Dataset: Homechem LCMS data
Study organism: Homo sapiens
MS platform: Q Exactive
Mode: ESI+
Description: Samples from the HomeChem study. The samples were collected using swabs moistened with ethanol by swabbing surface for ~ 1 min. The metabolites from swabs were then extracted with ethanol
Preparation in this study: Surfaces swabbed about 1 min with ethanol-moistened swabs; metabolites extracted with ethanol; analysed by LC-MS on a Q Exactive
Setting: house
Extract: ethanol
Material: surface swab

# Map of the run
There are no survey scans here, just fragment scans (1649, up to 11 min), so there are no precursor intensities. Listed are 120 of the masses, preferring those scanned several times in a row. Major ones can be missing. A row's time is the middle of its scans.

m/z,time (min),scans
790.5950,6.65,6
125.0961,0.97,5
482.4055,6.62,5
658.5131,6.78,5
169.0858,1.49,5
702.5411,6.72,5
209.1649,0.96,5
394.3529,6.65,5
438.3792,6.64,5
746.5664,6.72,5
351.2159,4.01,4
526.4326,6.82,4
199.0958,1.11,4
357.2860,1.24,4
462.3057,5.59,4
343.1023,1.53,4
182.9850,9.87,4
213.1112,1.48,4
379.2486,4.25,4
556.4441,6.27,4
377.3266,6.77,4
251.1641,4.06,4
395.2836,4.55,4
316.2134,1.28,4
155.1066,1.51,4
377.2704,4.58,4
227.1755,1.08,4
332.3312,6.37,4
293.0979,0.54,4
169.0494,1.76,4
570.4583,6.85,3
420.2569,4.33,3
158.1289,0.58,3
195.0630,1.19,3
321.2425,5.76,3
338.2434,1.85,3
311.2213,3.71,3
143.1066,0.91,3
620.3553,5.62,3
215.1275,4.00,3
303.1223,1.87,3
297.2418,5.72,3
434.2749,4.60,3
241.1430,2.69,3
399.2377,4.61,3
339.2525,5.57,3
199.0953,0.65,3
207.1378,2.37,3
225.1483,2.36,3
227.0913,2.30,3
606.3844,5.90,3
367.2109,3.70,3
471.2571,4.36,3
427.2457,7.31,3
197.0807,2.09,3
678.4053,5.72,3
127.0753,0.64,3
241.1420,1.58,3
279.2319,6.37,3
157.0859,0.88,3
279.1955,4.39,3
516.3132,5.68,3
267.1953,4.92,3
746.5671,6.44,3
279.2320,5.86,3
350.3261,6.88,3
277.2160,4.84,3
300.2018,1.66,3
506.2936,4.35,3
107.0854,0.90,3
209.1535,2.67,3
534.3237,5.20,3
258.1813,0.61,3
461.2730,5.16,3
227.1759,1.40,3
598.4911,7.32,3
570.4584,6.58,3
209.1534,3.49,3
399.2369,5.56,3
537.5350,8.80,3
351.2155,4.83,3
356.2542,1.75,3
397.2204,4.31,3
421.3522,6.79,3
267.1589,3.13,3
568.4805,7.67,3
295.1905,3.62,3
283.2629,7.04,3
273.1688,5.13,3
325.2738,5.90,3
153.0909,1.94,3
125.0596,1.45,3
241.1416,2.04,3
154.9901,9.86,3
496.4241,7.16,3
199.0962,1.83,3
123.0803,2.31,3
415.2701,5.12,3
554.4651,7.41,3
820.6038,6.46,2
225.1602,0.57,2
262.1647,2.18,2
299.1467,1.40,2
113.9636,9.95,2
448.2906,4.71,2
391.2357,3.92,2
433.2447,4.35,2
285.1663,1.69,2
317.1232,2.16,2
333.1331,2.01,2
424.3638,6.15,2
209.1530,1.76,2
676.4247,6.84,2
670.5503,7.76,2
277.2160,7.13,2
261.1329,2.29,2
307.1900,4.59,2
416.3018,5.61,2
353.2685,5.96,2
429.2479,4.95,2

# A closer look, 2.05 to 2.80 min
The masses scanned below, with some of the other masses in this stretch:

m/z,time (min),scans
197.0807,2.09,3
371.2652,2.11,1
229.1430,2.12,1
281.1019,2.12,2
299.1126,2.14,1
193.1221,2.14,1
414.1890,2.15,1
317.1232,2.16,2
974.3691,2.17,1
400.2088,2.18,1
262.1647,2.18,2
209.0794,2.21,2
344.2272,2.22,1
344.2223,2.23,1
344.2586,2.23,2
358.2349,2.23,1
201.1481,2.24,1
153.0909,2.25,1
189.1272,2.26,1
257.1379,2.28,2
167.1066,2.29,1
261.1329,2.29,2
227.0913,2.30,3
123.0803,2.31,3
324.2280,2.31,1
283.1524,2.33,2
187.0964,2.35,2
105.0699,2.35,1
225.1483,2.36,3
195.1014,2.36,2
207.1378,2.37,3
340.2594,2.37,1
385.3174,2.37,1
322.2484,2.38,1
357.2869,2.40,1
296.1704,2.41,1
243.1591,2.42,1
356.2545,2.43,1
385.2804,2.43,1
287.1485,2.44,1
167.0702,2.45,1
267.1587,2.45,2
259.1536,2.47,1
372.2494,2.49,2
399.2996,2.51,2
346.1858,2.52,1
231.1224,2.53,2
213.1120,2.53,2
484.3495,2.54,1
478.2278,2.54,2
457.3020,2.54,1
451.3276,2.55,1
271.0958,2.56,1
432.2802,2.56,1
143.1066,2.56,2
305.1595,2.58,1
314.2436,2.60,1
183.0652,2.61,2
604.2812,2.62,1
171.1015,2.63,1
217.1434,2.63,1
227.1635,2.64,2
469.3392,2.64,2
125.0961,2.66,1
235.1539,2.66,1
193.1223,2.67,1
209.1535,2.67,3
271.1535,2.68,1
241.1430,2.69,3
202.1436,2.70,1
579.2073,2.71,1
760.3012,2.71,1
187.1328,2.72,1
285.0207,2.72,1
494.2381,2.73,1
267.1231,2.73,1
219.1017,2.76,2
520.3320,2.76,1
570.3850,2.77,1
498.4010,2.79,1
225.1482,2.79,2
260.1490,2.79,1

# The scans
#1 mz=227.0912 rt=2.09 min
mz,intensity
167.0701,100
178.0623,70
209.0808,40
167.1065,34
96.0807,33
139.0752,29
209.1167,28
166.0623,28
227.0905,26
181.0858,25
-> Likely formula C11H14O5 ([M+H]+, ion C11H15O5+). (p = 0.80).
Peaks:
139.0752 C8H11O2+ (loss of C3H4O3)
166.0623 C9H10O3+•
167.0701 C9H11O3+ (loss of C2H4O2)
178.0623 C10H10O3+•
181.0858 C10H13O3+ (loss of CH2O2)
209.0808 C11H13O4+ (loss of H2O)
227.0905 C11H15O5+ (precursor)

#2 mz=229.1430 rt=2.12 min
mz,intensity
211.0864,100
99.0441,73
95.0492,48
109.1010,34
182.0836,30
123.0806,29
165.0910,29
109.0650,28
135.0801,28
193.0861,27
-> Tentative composition C12H21O4+. (p = 0.60).
Peaks:
95.0492 C6H7O+ (loss of C6H14O3)
99.0441 C5H7O2+ (loss of C7H14O2)
109.0650 C7H9O+ (loss of C5H12O3)
109.1010 C8H13+ (loss of C4H8O4)
123.0806 C8H11O+ (loss of C4H10O3)
135.0801 C9H11O+
165.0910 C10H13O2+

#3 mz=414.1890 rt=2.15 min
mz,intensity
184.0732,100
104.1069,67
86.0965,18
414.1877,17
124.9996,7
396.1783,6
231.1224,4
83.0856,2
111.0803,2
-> A weak lead: LPC 8:1;O2, C16H32NO9P, [M+H]+. (p = 0.68).
Peaks:
86.0965 C5H12N+
104.1069 C5H14NO+
124.9996 C2H6O4P+
184.0732 C5H15NO4P+
396.1783 C16H31NO8P+ (loss of H2O)
414.1877 C16H33NO9P+ (precursor)

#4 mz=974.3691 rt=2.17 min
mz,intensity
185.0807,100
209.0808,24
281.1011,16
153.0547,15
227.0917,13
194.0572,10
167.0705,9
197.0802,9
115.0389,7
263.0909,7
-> Tentative composition C40H64NO26+. (p = 0.67).
Peaks:
115.0389 C5H7O3+
153.0547 C8H9O3+
167.0705 C9H11O3+
185.0807 C9H13O4+
194.0572 C10H10O4+•
197.0802 C10H13O4+
209.0808 C11H13O4+
227.0917 C11H15O5+
263.0909 C14H15O5+
281.1011 C14H17O6+

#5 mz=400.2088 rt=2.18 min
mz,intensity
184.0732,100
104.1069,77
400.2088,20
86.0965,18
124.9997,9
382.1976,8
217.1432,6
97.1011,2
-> A weak lead: LPC 8:0;O, C16H34NO8P, [M+H]+. (p = 0.62).
Peaks:
86.0965 C5H12N+
104.1069 C5H14NO+
124.9997 C2H6O4P+
184.0732 C5H15NO4P+
217.1432 C11H21O4+ (loss of C5H14NO4P)
382.1976 C16H33NO7P+ (loss of H2O)
400.2088 C16H35NO8P+ (precursor)

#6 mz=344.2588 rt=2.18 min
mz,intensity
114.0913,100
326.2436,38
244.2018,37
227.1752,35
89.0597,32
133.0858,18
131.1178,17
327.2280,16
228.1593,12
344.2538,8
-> By mass alone: 133.0858 C6H13O3+, 131.1178 C6H15N2O+, 114.0913 C6H12NO+, 89.0597 C4H9O2+.

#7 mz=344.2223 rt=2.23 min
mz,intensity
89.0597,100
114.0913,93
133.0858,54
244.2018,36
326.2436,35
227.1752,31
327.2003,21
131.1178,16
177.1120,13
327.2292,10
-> By mass alone: 133.0858 C6H13O3+, 131.1178 C6H15N2O+, 114.0913 C6H12NO+, 89.0597 C4H9O2+.

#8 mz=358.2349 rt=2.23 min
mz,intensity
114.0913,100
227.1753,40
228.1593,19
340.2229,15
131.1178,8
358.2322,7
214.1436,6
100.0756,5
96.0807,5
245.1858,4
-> Likely formula C17H31N3O5 ([M+H]+, ion C17H32N3O5+). (p = 0.79).
Peaks:
96.0807 C6H10N+
100.0756 C5H10NO+
114.0913 C6H12NO+
131.1178 C6H15N2O+
214.1436 C11H20NO3+ (loss of C6H12N2O2)
227.1753 C12H23N2O2+ (loss of C5H9NO3)
228.1593 C12H22NO3+ (loss of C5H10N2O2)
340.2229 C17H30N3O4+ (loss of H2O)
358.2322 C17H32N3O5+ (precursor)
Candidates for C17H31N3O5 [M+H]+, with the chance of each:
16% NC(=O)CCCCCNC(=O)CCCCCNC(=O)CCCC(=O)O (in silico)
84% not listed

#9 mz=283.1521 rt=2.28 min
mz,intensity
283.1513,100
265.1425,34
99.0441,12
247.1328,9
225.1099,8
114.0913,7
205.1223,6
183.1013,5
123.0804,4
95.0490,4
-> Tentative composition C13H24NaO5+. A better scan would help confirm this. (p = 0.84).
Peaks:
95.0490 C6H7O+
99.0441 C5H7O2+ (loss of C8H17NaO3)
123.0804 C8H11O+
183.1013 C10H15O3+
205.1223 C13H17O2+
225.1099 C10H18NaO4+ (loss of C3H6O)
283.1513 C13H24NaO5+ (precursor)

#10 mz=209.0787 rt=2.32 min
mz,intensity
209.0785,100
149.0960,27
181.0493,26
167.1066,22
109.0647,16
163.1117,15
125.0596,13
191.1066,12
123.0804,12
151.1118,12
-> By mass alone: 125.0596 C7H9O2+, 123.0804 C8H11O+, 109.0647 C7H9O+.

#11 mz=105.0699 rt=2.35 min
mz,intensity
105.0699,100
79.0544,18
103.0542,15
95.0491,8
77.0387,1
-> Composition C8H9+; not identified further.

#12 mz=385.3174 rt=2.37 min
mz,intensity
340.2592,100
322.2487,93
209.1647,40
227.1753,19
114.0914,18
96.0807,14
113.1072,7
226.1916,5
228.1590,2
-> Formula candidates: C20H41N4O3+, score 0.79. Top candidate: [M+H]+ of C20H40N4O3. If C20H41N4O3+: assigned ions: 340.2592 C18H34N3O3+, 322.2487 C18H32N3O2+, 227.1753 C12H23N2O2+, 226.1916 C12H24N3O+, 209.1647 C12H21N2O+, 114.0914 C6H12NO+, 113.1072 C6H13N2+, 96.0807 C6H10N+. Mass differences fit C2H7N to 340.2592.

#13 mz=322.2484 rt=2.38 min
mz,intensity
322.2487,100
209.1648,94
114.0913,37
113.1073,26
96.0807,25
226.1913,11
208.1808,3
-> Tentative composition C18H32N3O2+. (p = 0.83).
Peaks:
96.0807 C6H10N+
113.1073 C6H13N2+
114.0913 C6H12NO+
209.1648 C12H21N2O+ (loss of C6H11NO)
226.1913 C12H24N3O+ (loss of C6H8O)
322.2487 C18H32N3O2+ (precursor)

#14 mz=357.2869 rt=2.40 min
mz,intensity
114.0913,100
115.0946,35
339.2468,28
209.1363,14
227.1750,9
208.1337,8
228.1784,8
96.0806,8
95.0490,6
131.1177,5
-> By mass alone: 131.1177 C6H15N2O+, 114.0913 C6H12NO+, 96.0806 C6H10N+, 95.0490 C6H7O+.

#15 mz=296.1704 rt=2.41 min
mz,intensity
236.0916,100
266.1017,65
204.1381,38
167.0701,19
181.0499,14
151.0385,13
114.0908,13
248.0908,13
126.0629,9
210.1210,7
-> Tentative composition C12H26NO7+. A better scan would help confirm this. Some main peaks are unassigned, so the spectrum may be mixed.

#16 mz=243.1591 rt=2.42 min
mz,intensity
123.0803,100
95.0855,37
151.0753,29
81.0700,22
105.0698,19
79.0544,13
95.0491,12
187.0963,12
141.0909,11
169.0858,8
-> Likely formula C13H22O4 ([M+H]+, ion C13H23O4+). (p = 0.89).
Peaks:
79.0544 C6H7+ (loss of C7H16O4)
81.0700 C6H9+ (loss of C7H14O4)
95.0491 C6H7O+ (loss of C7H16O3)
95.0855 C7H11+ (loss of C6H12O4)
105.0698 C8H9+
123.0803 C8H11O+ (loss of C5H12O3)
141.0909 C8H13O2+ (loss of C5H10O2)
169.0858 C9H13O3+ (loss of C4H10O)
187.0963 C9H15O4+ (loss of C4H8)

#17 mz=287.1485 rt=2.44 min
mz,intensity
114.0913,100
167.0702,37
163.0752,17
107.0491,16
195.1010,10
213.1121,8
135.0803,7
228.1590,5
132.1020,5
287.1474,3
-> Composition C14H23O6+; not identified further. A better scan would help confirm this. Some main peaks are unassigned, so the spectrum may be mixed.

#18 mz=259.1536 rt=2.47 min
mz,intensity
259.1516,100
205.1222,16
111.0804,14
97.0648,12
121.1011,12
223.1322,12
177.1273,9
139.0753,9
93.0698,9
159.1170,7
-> Mass differences fit 2 H2O to 223.1322, 3 H2O to 205.1222. By mass alone: 159.1170 C12H15+, 121.1011 C9H13+, 111.0804 C7H11O+, 97.0648 C6H9O+, 93.0698 C7H9+.

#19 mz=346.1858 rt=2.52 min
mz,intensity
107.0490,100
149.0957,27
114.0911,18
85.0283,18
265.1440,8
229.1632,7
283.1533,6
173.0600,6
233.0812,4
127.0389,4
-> Composition C16H28NO7+; not identified further. (p = 1.00). Class: Fatty Acyls.
Peaks:
85.0283 C4H5O2+
107.0490 C7H7O+
149.0957 C10H13O+ (loss of C6H15NO6)
173.0600 C11H9O2+
233.0812 C13H13O4+
265.1440 C15H21O4+
283.1533 C15H23O5+ (loss of CH5NO2)

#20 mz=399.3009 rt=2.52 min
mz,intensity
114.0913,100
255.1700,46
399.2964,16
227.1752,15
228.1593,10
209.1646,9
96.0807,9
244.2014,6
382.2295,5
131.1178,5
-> By mass alone: 114.0913 C6H12NO+, 96.0807 C6H10N+.

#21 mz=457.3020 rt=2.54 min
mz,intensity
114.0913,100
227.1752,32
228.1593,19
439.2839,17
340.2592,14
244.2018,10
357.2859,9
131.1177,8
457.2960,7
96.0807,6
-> Likely formula C22H40N4O6 ([M+H]+, ion C22H41N4O6+). (p = 0.87).
Peaks:
96.0807 C6H10N+
114.0913 C6H12NO+
131.1177 C6H15N2O+
227.1752 C12H23N2O2+
228.1593 C12H22NO3+
244.2018 C12H26N3O2+
340.2592 C18H34N3O3+ (loss of C4H7NO3)
357.2859 C18H37N4O3+ (loss of C4H4O3)

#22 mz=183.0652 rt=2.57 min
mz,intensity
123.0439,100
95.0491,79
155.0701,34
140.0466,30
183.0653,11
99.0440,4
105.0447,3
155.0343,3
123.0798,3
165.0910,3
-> Likely formula C9H10O4 ([M+H]+, ion C9H11O4+). (p = 0.96).
Peaks:
95.0491 C6H7O+ (loss of C3H4O3)
99.0440 C5H7O2+ (loss of C4H4O2)
123.0439 C7H7O2+ (loss of C2H4O2)
140.0466 C7H8O3+•
155.0701 C8H11O3+ (loss of CO)
183.0653 C9H11O4+ (precursor)
Candidates for C9H10O4 [M+H]+, with the chance of each:
28% Syringaldehyde, COc1cc(C=O)cc(OC)c1O
3% 5-hydroxy-2,4-dimethoxybenzaldehyde, COc1cc(OC)c(C=O)cc1O
3% 4-hydroxy-2,5-dimethoxybenzaldehyde, COc1cc(C=O)c(OC)cc1O
66% not listed

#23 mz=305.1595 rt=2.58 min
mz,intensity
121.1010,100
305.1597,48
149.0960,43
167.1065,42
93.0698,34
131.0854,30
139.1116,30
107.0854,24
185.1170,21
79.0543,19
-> Likely formula C14H24O7 ([M+H]+, ion C14H25O7+). (p = 0.81).
Peaks:
79.0543 C6H7+
93.0698 C7H9+
107.0854 C8H11+ (loss of C6H14O7)
121.1010 C9H13+ (loss of C5H12O7)
131.0854 C10H11+
139.1116 C9H15O+ (loss of C5H10O6)
149.0960 C10H13O+
167.1065 C10H15O2+ (loss of C4H10O5)
185.1170 C10H17O3+ (loss of C4H8O4)
305.1597 C14H25O7+ (precursor)

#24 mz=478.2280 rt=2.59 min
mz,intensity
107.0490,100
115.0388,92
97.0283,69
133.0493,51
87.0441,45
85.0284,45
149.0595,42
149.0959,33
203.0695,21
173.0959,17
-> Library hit: O(CC1OC(OC(C)CCc2ccc(O)cc2)C(O)C(O)C1O)C1OCC(O)(CO)C1O; C21H32O11; [M+NH4]+. A positional isomer or stereoisomer could give the same spectrum.
Peaks:
85.0284 C4H5O2+
87.0441 C4H7O2+
97.0283 C5H5O2+
107.0490 C7H7O+
115.0388 C5H7O3+
133.0493 C5H9O4+
149.0595 C9H9O2+
149.0959 C10H13O+
173.0959 C12H13O+
203.0695 C12H11O3+

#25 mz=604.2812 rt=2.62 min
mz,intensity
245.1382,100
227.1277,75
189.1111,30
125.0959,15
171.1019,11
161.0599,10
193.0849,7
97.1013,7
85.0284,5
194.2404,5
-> Likely formula C24H42O16 ([M+NH4]+, ion C24H46NO16+). (p = 0.98).
Peaks:
85.0284 C4H5O2+
97.1013 C7H13+
161.0599 C10H9O2+
171.1019 C9H15O3+
189.1111 C9H17O4+
193.0849 C11H13O3+
227.1277 C12H19O4+
245.1382 C12H21O5+

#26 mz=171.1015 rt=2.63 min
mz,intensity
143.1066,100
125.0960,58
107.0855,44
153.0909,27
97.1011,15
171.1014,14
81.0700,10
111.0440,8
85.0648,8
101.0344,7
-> Composition C9H15O3+; not identified further. (p = 1.00).
Peaks:
81.0700 C6H9+ (loss of C3H6O3)
85.0648 C5H9O+ (loss of C4H6O2)
97.1011 C7H13+ (loss of C2H2O3)
107.0855 C8H11+ (loss of CH2O2 + H2O)
111.0440 C6H7O2+ (loss of C3H8O)
143.1066 C8H15O2+ (loss of CO)
153.0909 C9H13O2+ (loss of H2O)
171.1014 C9H15O3+ (precursor)

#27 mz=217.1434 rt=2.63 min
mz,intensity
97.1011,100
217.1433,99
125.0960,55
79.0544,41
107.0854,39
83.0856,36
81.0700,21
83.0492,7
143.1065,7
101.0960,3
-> Composition C11H21O4+; not identified further. (p = 1.00).
Peaks:
79.0544 C6H7+
81.0700 C6H9+ (loss of C5H12O4)
83.0492 C5H7O+ (loss of C6H14O3)
83.0856 C6H11+ (loss of C5H10O4)
97.1011 C7H13+ (loss of C4H8O4)
107.0854 C8H11+
143.1065 C8H15O2+ (loss of C3H6O2)
217.1433 C11H21O4+ (precursor)

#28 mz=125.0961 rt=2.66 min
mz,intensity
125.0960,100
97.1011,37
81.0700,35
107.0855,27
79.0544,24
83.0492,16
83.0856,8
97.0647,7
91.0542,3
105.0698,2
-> Composition C8H13O+; not identified further. May be an in-source fragment. (p = 1.00).
Peaks:
79.0544 C6H7+ (loss of C2H6O)
81.0700 C6H9+ (loss of C2H4O)
83.0492 C5H7O+ (loss of C3H6)
83.0856 C6H11+ (loss of C2H2O)
91.0542 C7H7+
97.0647 C6H9O+ (loss of C2H4)
97.1011 C7H13+ (loss of CO)
107.0855 C8H11+ (loss of H2O)

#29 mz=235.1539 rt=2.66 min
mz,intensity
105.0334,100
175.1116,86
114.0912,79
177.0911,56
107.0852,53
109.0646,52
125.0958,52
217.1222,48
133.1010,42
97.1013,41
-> A weak lead: MG 8:0;O, C11H22O5, [M+H]+. (p = 0.75).
Peaks:
97.1013 C7H13+ (loss of C4H10O5)
105.0334 C7H5O+
107.0852 C8H11+
109.0646 C7H9O+
133.1010 C10H13+

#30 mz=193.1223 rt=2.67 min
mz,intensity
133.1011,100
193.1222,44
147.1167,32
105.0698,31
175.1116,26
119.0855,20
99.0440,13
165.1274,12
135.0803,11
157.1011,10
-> Composition C12H17O2+; not identified further. May be an in-source fragment. (p = 1.00).
Peaks:
99.0440 C5H7O2+ (loss of C7H10)
105.0698 C8H9+ (loss of C4H8O2)
119.0855 C9H11+ (loss of C3H6O2)
133.1011 C10H13+ (loss of C2H4O2)
135.0803 C9H11O+ (loss of C3H6O)
147.1167 C11H15+ (loss of CH2O2)
157.1011 C12H13+ (loss of 2 H2O)
165.1274 C11H17O+ (loss of CO)
175.1116 C12H15O+ (loss of H2O)
193.1222 C12H17O2+ (precursor)

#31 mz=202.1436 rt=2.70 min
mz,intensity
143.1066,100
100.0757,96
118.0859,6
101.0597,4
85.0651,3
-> Composition C10H20NO3+; not identified further. (p = 1.00).
Peaks:
100.0757 C5H10NO+ (loss of C5H10O2)
101.0597 C5H9O2+ (loss of C5H11NO)
118.0859 C5H12NO2+ (loss of C5H8O)
143.1066 C8H15O2+ (loss of C2H5NO)

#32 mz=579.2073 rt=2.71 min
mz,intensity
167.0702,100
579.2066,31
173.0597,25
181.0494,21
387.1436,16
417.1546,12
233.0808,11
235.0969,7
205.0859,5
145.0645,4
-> Composition C28H35O13+; not identified further. (p = 1.00). Class: Lignan glycosides.
Peaks:
145.0645 C10H9O+
167.0702 C9H11O3+
173.0597 C11H9O2+
181.0494 C9H9O4+
205.0859 C12H13O3+
233.0808 C13H13O4+
235.0969 C13H15O4+
387.1436 C21H23O7+ (loss of C7H12O6)
417.1546 C22H25O8+ (loss of C6H10O5)
579.2066 C28H35O13+ (precursor)

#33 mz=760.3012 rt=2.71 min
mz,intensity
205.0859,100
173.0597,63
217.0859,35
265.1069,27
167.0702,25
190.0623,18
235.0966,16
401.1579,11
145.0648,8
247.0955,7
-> Level 2: Eleutheroside E | C34H46O18 | [M+NH4]+ | COc1cc(C2OCC3C(c4cc(OC)c(OC5OC(CO)C(O)C(O)C5O)c(OC)c4)OCC23)cc(OC)c1OC1OC(CO)C(O)C(O)C1O Stereochemistry is not determined.
Peaks:
167.0702 C9H11O3+
173.0597 C11H9O2+
190.0623 C11H10O3+•
205.0859 C12H13O3+
217.0859 C13H13O3+
235.0966 C13H15O4+
247.0955 C14H15O4+
265.1069 C14H17O5+
401.1579 C22H25O7+

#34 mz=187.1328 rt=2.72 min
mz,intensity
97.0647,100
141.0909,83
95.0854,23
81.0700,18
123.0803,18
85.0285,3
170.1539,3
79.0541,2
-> Likely formula C10H18O3 ([M+H]+, ion C10H19O3+). (p = 0.96).
Peaks:
81.0700 C6H9+ (loss of C4H10O3)
95.0854 C7H11+ (loss of C3H8O3)
97.0647 C6H9O+ (loss of C4H10O2)
123.0803 C8H11O+
141.0909 C8H13O2+ (loss of C2H6O)
Candidates for C10H18O3 [M+H]+, with the chance of each:
9% ethyl 3-(oxan-3-yl)propanoate, CCOC(=O)CCC1CCCOC1
4% ethyl 2-(2-methyloxan-4-yl)acetate, CCOC(=O)CC1CCOC(C)C1
87% not listed

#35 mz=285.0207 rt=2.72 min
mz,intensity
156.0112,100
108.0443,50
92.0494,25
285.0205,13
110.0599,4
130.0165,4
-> Level 2: Sulfachloropyridazine | C10H9ClN4O2S | [M+H]+ | Nc1ccc(S(=O)(=O)Nc2ccc(Cl)nn2)cc1. Belongs to Benzenoids > Benzene and substituted derivatives.
Peaks:
92.0494 C6H6N+ from *c1ccc(N)cc1
108.0443 C6H6NO+ (loss of C4H4ClN3OS)
110.0599 C6H8NO+ (loss of C4H2ClN3OS)
130.0165 C4H5ClN3+ from *Nc1ccc(Cl)nn1
156.0112 C6H6NO2S+ from *S(=O)(=O)c1ccc(N)cc1
285.0205 C10H10ClN4O2S+ (precursor)

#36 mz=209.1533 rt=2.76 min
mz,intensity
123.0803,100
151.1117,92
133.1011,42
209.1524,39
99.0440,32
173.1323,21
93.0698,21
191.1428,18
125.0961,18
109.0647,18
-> Composition C13H21O2+; not identified further. (p = 1.00).
Peaks:
93.0698 C7H9+ (loss of C6H12O2)
99.0440 C5H7O2+ (loss of C8H14)
109.0647 C7H9O+ (loss of C6H12O)
123.0803 C8H11O+ (loss of C5H10O)
133.1011 C10H13+ (loss of C3H8O2)
151.1117 C10H15O+ (loss of C3H6O)
173.1323 C13H17+ (loss of 2 H2O)
191.1428 C13H19O+ (loss of H2O)
209.1524 C13H21O2+ (precursor)

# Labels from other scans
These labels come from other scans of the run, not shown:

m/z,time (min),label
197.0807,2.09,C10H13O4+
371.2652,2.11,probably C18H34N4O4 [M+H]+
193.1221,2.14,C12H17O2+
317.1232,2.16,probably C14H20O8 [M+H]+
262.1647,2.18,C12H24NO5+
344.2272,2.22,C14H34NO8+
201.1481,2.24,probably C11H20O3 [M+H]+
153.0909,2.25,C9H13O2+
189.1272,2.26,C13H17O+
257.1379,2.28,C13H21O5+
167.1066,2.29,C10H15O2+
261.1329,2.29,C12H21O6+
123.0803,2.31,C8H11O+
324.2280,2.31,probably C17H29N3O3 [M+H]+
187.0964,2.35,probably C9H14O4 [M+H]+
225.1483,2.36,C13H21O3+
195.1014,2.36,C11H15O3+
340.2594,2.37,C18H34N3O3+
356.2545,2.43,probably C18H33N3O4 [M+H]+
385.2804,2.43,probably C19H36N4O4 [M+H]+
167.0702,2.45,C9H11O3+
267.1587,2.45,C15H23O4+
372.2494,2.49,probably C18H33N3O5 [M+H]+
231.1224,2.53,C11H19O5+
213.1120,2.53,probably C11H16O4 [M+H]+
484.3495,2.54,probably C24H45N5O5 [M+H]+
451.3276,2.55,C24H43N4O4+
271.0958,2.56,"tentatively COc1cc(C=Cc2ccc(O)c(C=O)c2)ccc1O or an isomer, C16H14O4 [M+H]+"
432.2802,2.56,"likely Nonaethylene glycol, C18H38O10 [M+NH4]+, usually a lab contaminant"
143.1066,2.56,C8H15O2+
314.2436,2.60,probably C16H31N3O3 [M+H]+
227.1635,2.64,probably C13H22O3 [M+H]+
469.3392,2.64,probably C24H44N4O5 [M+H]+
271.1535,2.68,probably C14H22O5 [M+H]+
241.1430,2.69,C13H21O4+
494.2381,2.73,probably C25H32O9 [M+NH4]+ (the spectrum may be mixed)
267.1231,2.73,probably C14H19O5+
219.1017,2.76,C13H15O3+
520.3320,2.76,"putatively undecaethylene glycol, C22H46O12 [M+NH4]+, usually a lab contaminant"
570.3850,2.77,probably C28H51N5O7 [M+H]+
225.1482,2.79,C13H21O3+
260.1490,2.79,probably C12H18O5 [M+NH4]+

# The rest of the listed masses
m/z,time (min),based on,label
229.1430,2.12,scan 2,tentatively C12H21O4+
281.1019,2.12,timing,probably [M+H-2H2O]+ of the molecule that gives 317.1232 (C14H20O8)
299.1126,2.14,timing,probably [M+H-H2O]+ of the molecule that gives 317.1232 (C14H20O8)
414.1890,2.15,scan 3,"tentatively LPC 8:1;O2, C16H32NO9P [M+H]+"
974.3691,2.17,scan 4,tentatively C40H64NO26+
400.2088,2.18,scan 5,"tentatively LPC 8:0;O, C16H34NO8P [M+H]+"
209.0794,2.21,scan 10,no label
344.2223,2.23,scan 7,no label
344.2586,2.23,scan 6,no label
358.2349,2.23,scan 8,probably C17H31N3O5 [M+H]+
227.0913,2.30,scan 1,probably C11H14O5 [M+H]+
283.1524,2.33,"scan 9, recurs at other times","tentatively C13H24NaO5+ (perhaps background, or a peak's tail)"
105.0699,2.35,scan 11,probably C8H9+
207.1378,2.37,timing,probably [M+H-2H2O]+ of the molecule that gives 243.1591 (C13H22O4)
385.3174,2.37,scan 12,no label
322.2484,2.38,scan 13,tentatively C18H32N3O2+
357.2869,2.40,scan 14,no label
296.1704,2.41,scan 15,tentatively C12H26NO7+ (the spectrum may be mixed)
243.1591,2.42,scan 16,probably C13H22O4 [M+H]+
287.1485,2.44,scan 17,probably C14H23O6+ (the spectrum may be mixed)
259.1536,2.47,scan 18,no label
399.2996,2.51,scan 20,no label
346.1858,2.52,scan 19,C16H28NO7+
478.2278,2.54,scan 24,"putatively CC(CCc1ccc(O)cc1)OC1OC(COC2OCC(O)(CO)C2O)C(O)C(O)C1O or an isomer, C21H32O11 [M+NH4]+"
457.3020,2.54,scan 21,probably C22H40N4O6 [M+H]+
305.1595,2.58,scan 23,probably C14H24O7 [M+H]+
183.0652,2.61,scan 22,probably C9H10O4 [M+H]+
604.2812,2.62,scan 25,probably C24H42O16 [M+NH4]+
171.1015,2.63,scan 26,C9H15O3+
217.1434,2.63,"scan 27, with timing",probably [M+H-H2O]+ of the molecule that gives 235.1539 (tentatively MG 8:0;O)
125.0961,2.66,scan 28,C8H13O+
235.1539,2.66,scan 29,"tentatively MG 8:0;O, C11H22O5 [M+H]+"
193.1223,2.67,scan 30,C12H17O2+
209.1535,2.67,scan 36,C13H21O2+
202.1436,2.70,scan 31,C10H20NO3+
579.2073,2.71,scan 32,C28H35O13+
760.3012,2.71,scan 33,"putatively Eleutheroside E or an isomer, C34H46O18 [M+NH4]+"
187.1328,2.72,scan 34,probably C10H18O3 [M+H]+
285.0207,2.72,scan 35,"putatively Sulfachloropyridazine, C10H9ClN4O2S [M+H]+, often an added standard"
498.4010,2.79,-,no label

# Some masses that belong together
- At 2.16 min, 3 masses probably come from one molecule, C14H20O8: 317.1232 [M+H]+, 299.1126 [M+H-H2O]+ and 281.1019 [M+H-2H2O]+.
- At 2.42 min, 2 masses probably come from one molecule, C13H22O4: 243.1591 [M+H]+ and 207.1378 [M+H-2H2O]+.
- At 2.66 min, 2 masses probably come from one molecule, tentatively MG 8:0;O (C11H22O5): 235.1539 [M+H]+ and 217.1434 [M+H-H2O]+.